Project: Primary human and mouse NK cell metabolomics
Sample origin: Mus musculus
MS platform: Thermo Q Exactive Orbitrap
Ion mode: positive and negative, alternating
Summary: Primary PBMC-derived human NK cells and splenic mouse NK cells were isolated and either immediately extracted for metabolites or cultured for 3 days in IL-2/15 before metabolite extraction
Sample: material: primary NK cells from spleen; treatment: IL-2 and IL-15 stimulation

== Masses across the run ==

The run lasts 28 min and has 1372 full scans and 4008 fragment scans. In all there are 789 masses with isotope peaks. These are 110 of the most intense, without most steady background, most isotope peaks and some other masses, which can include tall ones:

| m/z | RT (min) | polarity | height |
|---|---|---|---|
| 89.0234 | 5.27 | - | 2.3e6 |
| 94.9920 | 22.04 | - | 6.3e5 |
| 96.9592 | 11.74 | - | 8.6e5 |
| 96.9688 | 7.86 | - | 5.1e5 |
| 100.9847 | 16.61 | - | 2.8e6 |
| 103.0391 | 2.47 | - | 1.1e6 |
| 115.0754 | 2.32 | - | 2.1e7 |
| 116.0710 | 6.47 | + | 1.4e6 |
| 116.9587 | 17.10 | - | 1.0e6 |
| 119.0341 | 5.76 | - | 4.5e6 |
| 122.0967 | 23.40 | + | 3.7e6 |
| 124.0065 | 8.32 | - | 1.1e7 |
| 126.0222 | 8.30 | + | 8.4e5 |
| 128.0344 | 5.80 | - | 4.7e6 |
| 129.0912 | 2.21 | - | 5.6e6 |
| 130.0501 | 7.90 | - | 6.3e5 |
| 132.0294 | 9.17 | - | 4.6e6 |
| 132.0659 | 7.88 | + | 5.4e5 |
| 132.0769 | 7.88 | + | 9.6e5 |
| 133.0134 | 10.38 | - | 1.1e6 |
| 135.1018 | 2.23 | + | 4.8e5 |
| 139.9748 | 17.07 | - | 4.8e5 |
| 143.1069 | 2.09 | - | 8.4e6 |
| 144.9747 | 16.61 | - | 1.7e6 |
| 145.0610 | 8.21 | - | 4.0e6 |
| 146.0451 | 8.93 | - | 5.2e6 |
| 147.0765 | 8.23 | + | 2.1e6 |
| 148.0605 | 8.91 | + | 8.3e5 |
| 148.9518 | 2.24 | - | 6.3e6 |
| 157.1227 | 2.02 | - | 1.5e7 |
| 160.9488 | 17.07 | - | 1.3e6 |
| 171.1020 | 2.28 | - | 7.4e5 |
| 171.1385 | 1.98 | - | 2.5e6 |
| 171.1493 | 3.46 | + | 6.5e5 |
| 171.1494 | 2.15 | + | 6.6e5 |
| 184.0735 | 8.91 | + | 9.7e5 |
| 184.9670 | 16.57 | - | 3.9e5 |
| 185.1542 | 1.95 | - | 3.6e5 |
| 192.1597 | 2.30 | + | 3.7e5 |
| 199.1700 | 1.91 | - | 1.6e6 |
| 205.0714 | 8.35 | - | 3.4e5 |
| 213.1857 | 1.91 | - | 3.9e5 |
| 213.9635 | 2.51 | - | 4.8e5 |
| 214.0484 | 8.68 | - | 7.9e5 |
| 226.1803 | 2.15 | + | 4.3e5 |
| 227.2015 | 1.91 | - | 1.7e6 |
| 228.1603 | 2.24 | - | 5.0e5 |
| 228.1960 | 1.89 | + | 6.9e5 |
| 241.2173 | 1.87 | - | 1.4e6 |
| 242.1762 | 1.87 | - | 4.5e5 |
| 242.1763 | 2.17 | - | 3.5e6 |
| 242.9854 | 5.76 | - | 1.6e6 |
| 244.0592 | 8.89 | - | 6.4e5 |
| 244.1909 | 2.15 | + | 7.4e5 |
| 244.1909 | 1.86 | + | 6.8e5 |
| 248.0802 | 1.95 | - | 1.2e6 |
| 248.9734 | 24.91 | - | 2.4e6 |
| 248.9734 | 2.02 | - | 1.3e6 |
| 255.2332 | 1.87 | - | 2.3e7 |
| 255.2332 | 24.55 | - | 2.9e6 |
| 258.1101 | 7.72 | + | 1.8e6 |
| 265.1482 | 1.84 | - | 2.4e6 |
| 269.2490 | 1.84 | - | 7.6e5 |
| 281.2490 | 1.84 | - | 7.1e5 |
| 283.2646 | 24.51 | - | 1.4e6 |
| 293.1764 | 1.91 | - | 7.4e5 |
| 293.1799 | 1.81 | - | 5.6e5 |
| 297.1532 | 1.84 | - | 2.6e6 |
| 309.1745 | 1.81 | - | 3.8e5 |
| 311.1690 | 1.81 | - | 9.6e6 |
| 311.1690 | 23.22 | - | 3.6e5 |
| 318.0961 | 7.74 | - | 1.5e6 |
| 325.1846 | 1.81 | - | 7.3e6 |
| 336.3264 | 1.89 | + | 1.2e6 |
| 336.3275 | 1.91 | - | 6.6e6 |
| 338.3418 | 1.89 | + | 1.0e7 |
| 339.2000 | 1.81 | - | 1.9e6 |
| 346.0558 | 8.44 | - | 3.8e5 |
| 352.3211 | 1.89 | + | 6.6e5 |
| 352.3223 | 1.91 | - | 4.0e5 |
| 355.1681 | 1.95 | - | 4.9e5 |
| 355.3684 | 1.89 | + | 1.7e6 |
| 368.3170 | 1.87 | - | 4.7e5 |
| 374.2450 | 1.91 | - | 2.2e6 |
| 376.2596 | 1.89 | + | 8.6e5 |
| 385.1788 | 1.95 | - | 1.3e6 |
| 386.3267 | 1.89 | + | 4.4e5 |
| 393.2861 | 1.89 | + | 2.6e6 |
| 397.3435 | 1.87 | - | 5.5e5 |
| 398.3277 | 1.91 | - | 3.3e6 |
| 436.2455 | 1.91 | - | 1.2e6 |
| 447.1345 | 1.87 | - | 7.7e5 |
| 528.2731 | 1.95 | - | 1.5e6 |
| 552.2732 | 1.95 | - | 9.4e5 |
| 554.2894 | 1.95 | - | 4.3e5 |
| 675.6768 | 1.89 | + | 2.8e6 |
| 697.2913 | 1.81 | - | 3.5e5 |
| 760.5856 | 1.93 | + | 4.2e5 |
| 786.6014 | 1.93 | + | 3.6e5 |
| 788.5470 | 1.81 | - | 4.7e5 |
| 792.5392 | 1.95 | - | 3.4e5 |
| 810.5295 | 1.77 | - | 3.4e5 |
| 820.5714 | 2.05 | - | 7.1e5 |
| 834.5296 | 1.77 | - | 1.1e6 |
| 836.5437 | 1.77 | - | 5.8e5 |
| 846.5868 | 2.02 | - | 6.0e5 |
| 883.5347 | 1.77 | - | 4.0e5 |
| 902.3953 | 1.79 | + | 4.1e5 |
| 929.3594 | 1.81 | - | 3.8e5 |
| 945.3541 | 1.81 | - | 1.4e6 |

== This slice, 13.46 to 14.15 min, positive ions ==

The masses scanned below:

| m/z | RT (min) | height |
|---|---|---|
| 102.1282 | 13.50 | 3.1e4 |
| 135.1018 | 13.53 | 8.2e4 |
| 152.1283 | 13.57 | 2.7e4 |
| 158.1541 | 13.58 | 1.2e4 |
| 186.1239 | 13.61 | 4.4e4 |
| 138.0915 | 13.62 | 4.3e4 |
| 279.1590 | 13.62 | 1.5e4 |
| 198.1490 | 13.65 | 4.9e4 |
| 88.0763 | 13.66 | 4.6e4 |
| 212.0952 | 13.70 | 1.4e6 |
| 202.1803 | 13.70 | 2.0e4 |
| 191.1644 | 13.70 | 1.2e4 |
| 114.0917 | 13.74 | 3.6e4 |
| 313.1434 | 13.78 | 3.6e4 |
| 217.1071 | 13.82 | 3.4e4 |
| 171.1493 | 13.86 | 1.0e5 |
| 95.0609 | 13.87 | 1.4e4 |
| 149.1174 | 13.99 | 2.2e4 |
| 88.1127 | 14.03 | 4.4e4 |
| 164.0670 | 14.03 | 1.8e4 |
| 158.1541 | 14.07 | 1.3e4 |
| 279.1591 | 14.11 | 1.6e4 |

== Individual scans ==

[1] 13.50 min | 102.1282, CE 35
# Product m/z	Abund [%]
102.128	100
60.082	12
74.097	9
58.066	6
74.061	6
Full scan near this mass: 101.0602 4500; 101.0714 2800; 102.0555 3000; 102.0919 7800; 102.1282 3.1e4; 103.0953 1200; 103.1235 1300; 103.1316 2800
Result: Composition C6H16N+; not identified further. Likely class: Organonitrogen compounds.
Peak formulas, by exact mass: 102.128: C6H16N+ precursor; 74.097: C4H12N+ (loss of C2H4); 60.082: C3H10N+ (loss of C3H6); 58.066: C3H8N+ (loss of C3H8)

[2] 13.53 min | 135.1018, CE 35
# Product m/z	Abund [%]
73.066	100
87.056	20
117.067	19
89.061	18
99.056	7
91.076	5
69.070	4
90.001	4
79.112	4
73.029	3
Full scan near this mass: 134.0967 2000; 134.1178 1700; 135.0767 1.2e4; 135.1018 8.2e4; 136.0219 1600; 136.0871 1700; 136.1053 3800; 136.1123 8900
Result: [M+H]+ of C6H14O3; a weak lead is 2-(2-Ethoxyethoxy)ethanol, CCOCCOCCO or something close to it.
Chance of each structure for C6H14O3 [M+H]+: 2-(2-Ethoxyethoxy)ethanol, CCOCCOCCO: 0.45; not listed: 0.55
Peak formulas, by exact mass: 91.076: C4H11O2+ (loss of C2H4O); 89.061: C4H9O2+ (loss of C2H6O); 73.066: C4H9O+ (loss of C2H6O2); 69.070: C5H9+

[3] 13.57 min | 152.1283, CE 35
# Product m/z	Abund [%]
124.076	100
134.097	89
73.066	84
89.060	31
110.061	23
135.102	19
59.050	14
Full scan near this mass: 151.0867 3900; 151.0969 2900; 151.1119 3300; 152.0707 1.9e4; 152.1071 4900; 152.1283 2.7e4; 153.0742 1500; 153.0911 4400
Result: Composition C6H18NO3+; not identified further.

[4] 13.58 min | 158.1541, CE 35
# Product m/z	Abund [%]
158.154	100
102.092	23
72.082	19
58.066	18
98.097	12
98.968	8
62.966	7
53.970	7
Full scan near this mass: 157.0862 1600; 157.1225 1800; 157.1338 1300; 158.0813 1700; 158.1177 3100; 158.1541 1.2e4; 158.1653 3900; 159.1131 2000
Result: Composition C9H20NO+; not identified further.
Peak formulas, by exact mass: 158.154: C9H20NO+ precursor; 102.092: C5H12NO+ (loss of C4H8); 98.097: C6H12N+ (loss of C3H8O); 72.082: C4H10N+ (loss of C5H10O); 58.066: C3H8N+ (loss of C6H12O)

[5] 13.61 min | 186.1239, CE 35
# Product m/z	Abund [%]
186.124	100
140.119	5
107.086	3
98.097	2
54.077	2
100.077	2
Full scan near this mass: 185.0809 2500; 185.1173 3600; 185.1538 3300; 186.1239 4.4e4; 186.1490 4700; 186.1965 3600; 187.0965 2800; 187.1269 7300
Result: Best ion formula, uncertain: C8H16N3O2+.
Peak formulas, by exact mass: 186.124: C8H16N3O2+ precursor; 140.119: C7H14N3+ (loss of CH2O2); 100.077: C5H10NO+ (loss of C3H6N2O); 98.097: C6H12N+ (loss of C2H4N2O2)

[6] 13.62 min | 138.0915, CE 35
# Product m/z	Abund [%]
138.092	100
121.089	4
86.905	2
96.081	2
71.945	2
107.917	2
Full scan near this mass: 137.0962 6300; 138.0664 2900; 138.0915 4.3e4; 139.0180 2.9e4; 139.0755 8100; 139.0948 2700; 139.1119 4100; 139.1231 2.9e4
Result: Ion C8H12NO+, likely [M+H]+ of C8H11NO; structure open.
Chance of each structure for C8H11NO [M+H]+: 2-Acetyl-1-ethylpyrrole, CCn1cccc1C(C)=O: 0.28; not listed: 0.72
Peak formulas, by exact mass: 138.092: C8H12NO+ precursor; 96.081: C6H10N+ (loss of C2H2O)

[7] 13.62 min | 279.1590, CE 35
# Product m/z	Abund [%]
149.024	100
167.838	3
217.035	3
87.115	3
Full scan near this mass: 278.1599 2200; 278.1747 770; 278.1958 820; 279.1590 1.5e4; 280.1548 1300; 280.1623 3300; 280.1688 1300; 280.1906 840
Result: Composition C16H23O4+; not identified further.
Peak formulas, by exact mass: 149.024: C8H5O3+ (loss of C8H18O)

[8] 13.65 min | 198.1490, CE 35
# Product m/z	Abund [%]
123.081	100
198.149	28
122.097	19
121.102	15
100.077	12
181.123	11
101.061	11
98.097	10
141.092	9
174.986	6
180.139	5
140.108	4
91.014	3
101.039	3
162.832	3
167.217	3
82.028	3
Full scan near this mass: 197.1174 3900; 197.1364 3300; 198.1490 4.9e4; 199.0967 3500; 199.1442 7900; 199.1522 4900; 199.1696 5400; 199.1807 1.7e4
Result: Composition C11H20NO2+; not identified further.
Peak formulas, by exact mass: 198.149: C11H20NO2+ precursor; 181.123: C11H17O2+ (loss of NH3); 180.139: C11H18NO+ (loss of H2O); 141.092: C8H13O2+ (loss of C3H7N); 123.081: C8H11O+ (loss of C3H9NO); 122.097: C8H12N+ (loss of C3H8O2); 121.102: C9H13+ (loss of C2H7NO2); 101.061: C5H9O2+ (loss of C6H11N); 100.077: C5H10NO+ (loss of C6H10O); 98.097: C6H12N+ (loss of C5H8O2)

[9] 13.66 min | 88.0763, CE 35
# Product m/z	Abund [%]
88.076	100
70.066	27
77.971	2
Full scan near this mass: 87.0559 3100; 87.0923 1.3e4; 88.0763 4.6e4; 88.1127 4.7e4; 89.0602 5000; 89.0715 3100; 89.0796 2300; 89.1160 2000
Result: Ion C4H10NO+, likely [M+H]+ of C4H9NO; structure open. This scan alone may not settle the call. The spectrum may be mixed.
Chance of each structure for C4H9NO [M+H]+: Dimethylacetamide, CC(=O)N(C)C: 0.12; 1-hydroxy-2,2-dimethylaziridine, CC1(C)CN1O: 0.05; Isobutyramide, CC(C)C(N)=O: 0.05; not listed: 0.78
Peak formulas, by exact mass: 88.076: C4H10NO+ precursor; 70.066: C4H8N+ (loss of H2O)

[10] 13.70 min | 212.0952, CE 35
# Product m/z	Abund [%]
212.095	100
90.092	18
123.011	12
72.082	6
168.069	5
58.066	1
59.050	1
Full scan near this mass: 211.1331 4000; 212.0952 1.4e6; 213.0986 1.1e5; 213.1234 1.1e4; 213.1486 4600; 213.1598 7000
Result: Composition C7H18NO4S+; not identified further.
Peak formulas, by exact mass: 212.095: C7H18NO4S+ precursor; 168.069: C5H14NO3S+ (loss of C2H4O); 123.011: C3H7O3S+ (loss of C4H11NO); 90.092: C4H12NO+ (loss of C3H6O3S); 72.082: C4H10N+ (loss of C3H8O4S); 58.066: C3H8N+ (loss of C4H10O4S)

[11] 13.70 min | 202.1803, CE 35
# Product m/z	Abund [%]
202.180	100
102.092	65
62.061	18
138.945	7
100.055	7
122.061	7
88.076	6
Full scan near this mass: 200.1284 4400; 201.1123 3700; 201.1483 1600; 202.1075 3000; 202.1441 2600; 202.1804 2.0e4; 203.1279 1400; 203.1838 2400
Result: Likely 4-Hydroxy-1-(2-hydroxyethyl)-2,2,6,6-tetramethylpiperidine, CC1(C)CC(O)CC(C)(C)N1CCO (C11H23NO2, [M+H]+).
Chance of each structure for C11H23NO2 [M+H]+: 4-Hydroxy-1-(2-hydroxyethyl)-2,2,6,6-tetramethylpiperidine, CC1(C)CC(O)CC(C)(C)N1CCO: 0.75; 1-(2-hydroxyethyl)-2,2,5,6-tetramethylpiperidin-4-ol, CC1C(O)CC(C)(C)N(CCO)C1C: 0.04; 1-(2-hydroxyethyl)-2,2,5,5-tetramethylpiperidin-4-ol, CC1(C)CN(CCO)C(C)(C)CC1O: 0.04; not listed: 0.17
Peak formulas, by exact mass: 202.180: C11H24NO2+ precursor; 102.092: C5H12NO+ (loss of C6H12O); 88.076: C4H10NO+ (loss of C7H14O); 62.061: C2H8NO+ (loss of C9H16O)

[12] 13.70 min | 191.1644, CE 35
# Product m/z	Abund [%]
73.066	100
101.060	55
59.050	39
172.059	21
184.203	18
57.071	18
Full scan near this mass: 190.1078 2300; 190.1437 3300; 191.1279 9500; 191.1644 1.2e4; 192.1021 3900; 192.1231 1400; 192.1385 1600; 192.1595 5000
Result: Ion C10H23O3+, likely [M+H]+ of C10H22O3; structure open.
Peak formulas, by exact mass: 101.060: C5H9O2+; 73.066: C4H9O+ (loss of C6H14O2); 59.050: C3H7O+ (loss of C7H16O2); 57.071: C4H9+ (loss of C6H14O3)

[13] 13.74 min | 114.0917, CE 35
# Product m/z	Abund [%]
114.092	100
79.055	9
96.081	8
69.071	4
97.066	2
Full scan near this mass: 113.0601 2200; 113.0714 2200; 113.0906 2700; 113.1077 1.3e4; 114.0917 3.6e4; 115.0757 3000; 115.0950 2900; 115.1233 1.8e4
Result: Ion C6H12NO+, likely [M+H]+ of C6H11NO; structure open.
Chance of each structure for C6H11NO [M+H]+: Caprolactam, OC1=NCCCCC1: 0.36; not listed: 0.64
Peak formulas, by exact mass: 114.092: C6H12NO+ precursor; 97.066: C6H9O+ (loss of NH3); 96.081: C6H10N+ (loss of H2O); 79.055: C6H7+ (loss of H2O + NH3); 69.071: C5H9+ (loss of CH3NO)

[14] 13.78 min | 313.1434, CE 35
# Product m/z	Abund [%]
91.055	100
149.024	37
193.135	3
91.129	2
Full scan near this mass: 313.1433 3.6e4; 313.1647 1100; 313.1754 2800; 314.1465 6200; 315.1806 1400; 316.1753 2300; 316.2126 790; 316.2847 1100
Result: [M+H]+ of C19H20O4; probably Benzyl butyl phthalate, CCCCOC(=O)c1ccccc1C(=O)OCc1ccccc1 or a near isomer. Likely class: Benzene and substituted derivatives.
Peak formulas, by exact mass: 149.024: C8H5O3+ (loss of C11H16O); 91.055: C7H7+

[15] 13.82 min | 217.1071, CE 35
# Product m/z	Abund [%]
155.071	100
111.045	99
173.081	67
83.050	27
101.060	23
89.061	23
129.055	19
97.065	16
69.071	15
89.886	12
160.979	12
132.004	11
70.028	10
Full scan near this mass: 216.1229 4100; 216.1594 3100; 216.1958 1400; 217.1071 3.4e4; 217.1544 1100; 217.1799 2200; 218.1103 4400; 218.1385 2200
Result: Ion C10H17O5+, likely [M+H]+ of C10H16O5; structure open.
Peak formulas, by exact mass: 173.081: C8H13O4+ (loss of C2H4O); 155.071: C8H11O3+ (loss of C2H6O2); 129.055: C6H9O3+ (loss of C4H8O2); 111.045: C6H7O2+ (loss of C4H10O3); 101.060: C5H9O2+ (loss of C5H8O3); 97.065: C6H9O+ (loss of C4H8O4); 89.061: C4H9O2+ (loss of C6H8O3); 83.050: C5H7O+ (loss of C5H10O4); 69.071: C5H9+ (loss of C5H8O5)

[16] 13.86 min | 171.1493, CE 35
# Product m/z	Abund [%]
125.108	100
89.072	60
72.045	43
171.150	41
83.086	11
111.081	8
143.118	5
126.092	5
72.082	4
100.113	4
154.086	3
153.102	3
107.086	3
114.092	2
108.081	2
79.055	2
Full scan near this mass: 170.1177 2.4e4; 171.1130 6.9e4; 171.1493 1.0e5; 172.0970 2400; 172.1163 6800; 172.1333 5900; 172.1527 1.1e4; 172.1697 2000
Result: Ion C9H19N2O+, likely [M+H]+ of C9H18N2O; structure open.
Peak formulas, by exact mass: 171.150: C9H19N2O+ precursor; 143.118: C7H15N2O+ (loss of C2H4); 126.092: C7H12NO+ (loss of C2H7N); 125.108: C7H13N2+ (loss of C2H6O); 111.081: C7H11O+ (loss of C2H8N2); 100.113: C6H14N+ (loss of C3H5NO); 89.072: C3H9N2O+ (loss of C6H10); 83.086: C6H11+ (loss of C3H8N2O); 72.082: C4H10N+ (loss of C5H9NO); 72.045: C3H6NO+ (loss of C6H13N)

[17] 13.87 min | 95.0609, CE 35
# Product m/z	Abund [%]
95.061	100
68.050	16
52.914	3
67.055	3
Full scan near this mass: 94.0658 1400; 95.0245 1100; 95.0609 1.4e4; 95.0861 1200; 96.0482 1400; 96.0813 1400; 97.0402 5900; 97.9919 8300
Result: Ion C5H7N2+, likely [M+H]+ of C5H6N2; structure open.
Chance of each structure for C5H6N2 [M+H]+: 1-Vinylimidazole, C=Cn1ccnc1: 0.28; 3-Pyridinamine, Nc1cccnc1: 0.06; not listed: 0.66
Peak formulas, by exact mass: 95.061: C5H7N2+ precursor; 68.050: C4H6N+ (loss of HCN)

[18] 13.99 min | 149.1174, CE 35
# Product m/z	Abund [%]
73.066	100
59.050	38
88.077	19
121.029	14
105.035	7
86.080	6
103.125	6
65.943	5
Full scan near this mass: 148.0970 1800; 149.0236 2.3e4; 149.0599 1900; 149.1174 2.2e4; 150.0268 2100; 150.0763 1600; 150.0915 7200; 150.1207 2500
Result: Best ion formula, uncertain: C7H17O3+. This spectrum alone may not be enough to confirm it. The spectrum may be mixed.
Chance of each structure for C7H16O3 [M+H]+: 1-(1-methoxypropan-2-yloxy)propan-2-ol, COCC(C)OCC(C)O: 0.15; not listed: 0.85
Peak formulas, by exact mass: 73.066: C4H9O+ (loss of C3H8O2); 59.050: C3H7O+ (loss of C4H10O2)

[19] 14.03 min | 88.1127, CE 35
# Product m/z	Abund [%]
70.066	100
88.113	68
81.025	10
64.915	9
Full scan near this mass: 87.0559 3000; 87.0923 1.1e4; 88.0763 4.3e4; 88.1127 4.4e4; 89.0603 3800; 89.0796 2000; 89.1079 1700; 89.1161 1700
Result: Best ion formula, uncertain: C5H14N+. The spectrum may be mixed.

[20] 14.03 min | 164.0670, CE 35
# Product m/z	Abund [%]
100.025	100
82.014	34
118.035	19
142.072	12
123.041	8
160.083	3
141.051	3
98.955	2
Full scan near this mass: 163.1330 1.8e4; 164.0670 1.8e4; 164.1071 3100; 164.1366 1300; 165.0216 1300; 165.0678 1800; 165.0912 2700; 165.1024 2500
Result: Probably not a sample metabolite as such: magnesium adduct ion, MgC6H10N3O+.

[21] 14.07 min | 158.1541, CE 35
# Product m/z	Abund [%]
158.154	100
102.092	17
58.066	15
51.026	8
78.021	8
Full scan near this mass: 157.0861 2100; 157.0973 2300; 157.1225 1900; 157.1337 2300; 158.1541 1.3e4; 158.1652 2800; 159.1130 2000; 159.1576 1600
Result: Composition C9H20NO+; not identified further.
Chance of each structure for C9H19NO [M+H]+: 2-ethyl-4,4,6-trimethyl-1,3-oxazinane, CCC1NC(C)(C)CC(C)O1: 0.14; 2,2,6,6-Tetramethyl-4-piperidinol, CC1(C)CC(O)CC(C)(C)N1: 0.07; not listed: 0.79
Peak formulas, by exact mass: 158.154: C9H20NO+ precursor; 102.092: C5H12NO+ (loss of C4H8); 58.066: C3H8N+ (loss of C6H12O)

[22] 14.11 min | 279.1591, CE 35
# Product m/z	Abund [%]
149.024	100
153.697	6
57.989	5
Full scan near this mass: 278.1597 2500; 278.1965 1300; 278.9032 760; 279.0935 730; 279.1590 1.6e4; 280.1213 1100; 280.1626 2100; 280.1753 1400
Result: Composition C16H23O4+; not identified further. This scan alone may not settle the call.
Chance of each structure for C16H22O4 [M+H]+: Dibutyl phthalate, CCCCOC(=O)c1ccccc1C(=O)OCCCC: 0.24; Diisobutyl phthalate, CC(C)COC(=O)c1ccccc1C(=O)OCC(C)C: 0.04; Octyl hydrogen phthalate, CCCCCCCCOC(=O)c1ccccc1C(=O)O: 0.04; not listed: 0.68
Peak formulas, by exact mass: 149.024: C8H5O3+ (loss of C8H18O)

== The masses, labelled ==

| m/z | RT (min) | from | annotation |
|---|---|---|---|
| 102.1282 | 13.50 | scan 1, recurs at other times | C6H16N+ (perhaps background, or a peak's tail) |
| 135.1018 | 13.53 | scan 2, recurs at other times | tentatively 2-(2-Ethoxyethoxy)ethanol or an isomer, C6H14O3 [M+H]+, usually a lab contaminant (perhaps background, or a peak's tail) |
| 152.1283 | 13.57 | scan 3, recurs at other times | probably C6H18NO3+ (perhaps background, or a peak's tail) |
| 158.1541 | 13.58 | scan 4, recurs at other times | C9H20NO+ (perhaps background, or a peak's tail) |
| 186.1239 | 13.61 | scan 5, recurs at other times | tentatively C8H16N3O2+ (perhaps background, or a peak's tail) |
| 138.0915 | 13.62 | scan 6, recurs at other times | probably C8H11NO [M+H]+ (perhaps background, or a peak's tail) |
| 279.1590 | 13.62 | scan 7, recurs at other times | C16H23O4+ (perhaps background, or a peak's tail) |
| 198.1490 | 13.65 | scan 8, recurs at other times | C11H20NO2+ (perhaps background, or a peak's tail) |
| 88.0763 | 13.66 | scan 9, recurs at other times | probably C4H9NO [M+H]+ (the spectrum may be mixed) (perhaps background, or a peak's tail) |
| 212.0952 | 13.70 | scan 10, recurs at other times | C7H18NO4S+ (perhaps background, or a peak's tail) |
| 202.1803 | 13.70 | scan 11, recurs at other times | likely 4-Hydroxy-1-(2-hydroxyethyl)-2,2,6,6-tetramethylpiperidine, C11H23NO2 [M+H]+, usually a lab contaminant (perhaps background, or a peak's tail) |
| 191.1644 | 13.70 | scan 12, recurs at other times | probably C10H22O3 [M+H]+ (perhaps background, or a peak's tail) |
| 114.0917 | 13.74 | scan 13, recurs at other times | probably C6H11NO [M+H]+ (perhaps background, or a peak's tail) |
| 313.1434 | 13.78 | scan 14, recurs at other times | likely Benzyl butyl phthalate or an isomer, C19H20O4 [M+H]+, usually a lab contaminant (perhaps background, or a peak's tail) |
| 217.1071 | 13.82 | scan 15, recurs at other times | probably C10H16O5 [M+H]+ (perhaps background, or a peak's tail) |
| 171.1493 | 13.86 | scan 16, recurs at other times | probably C9H18N2O [M+H]+ (perhaps background, or a peak's tail) |
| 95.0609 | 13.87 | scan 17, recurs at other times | probably C5H6N2 [M+H]+ (perhaps background, or a peak's tail) |
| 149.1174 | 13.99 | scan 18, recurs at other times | tentatively C7H17O3+ (the spectrum may be mixed) (perhaps background, or a peak's tail) |
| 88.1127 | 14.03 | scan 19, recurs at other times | tentatively C5H14N+ (the spectrum may be mixed) (perhaps background, or a peak's tail) |
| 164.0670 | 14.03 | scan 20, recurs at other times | probably a magnesium adduct ion (perhaps background, or a peak's tail) |
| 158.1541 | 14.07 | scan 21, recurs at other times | C9H20NO+ (perhaps background, or a peak's tail) |
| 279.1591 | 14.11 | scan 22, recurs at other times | probably C16H23O4+ (perhaps background, or a peak's tail) |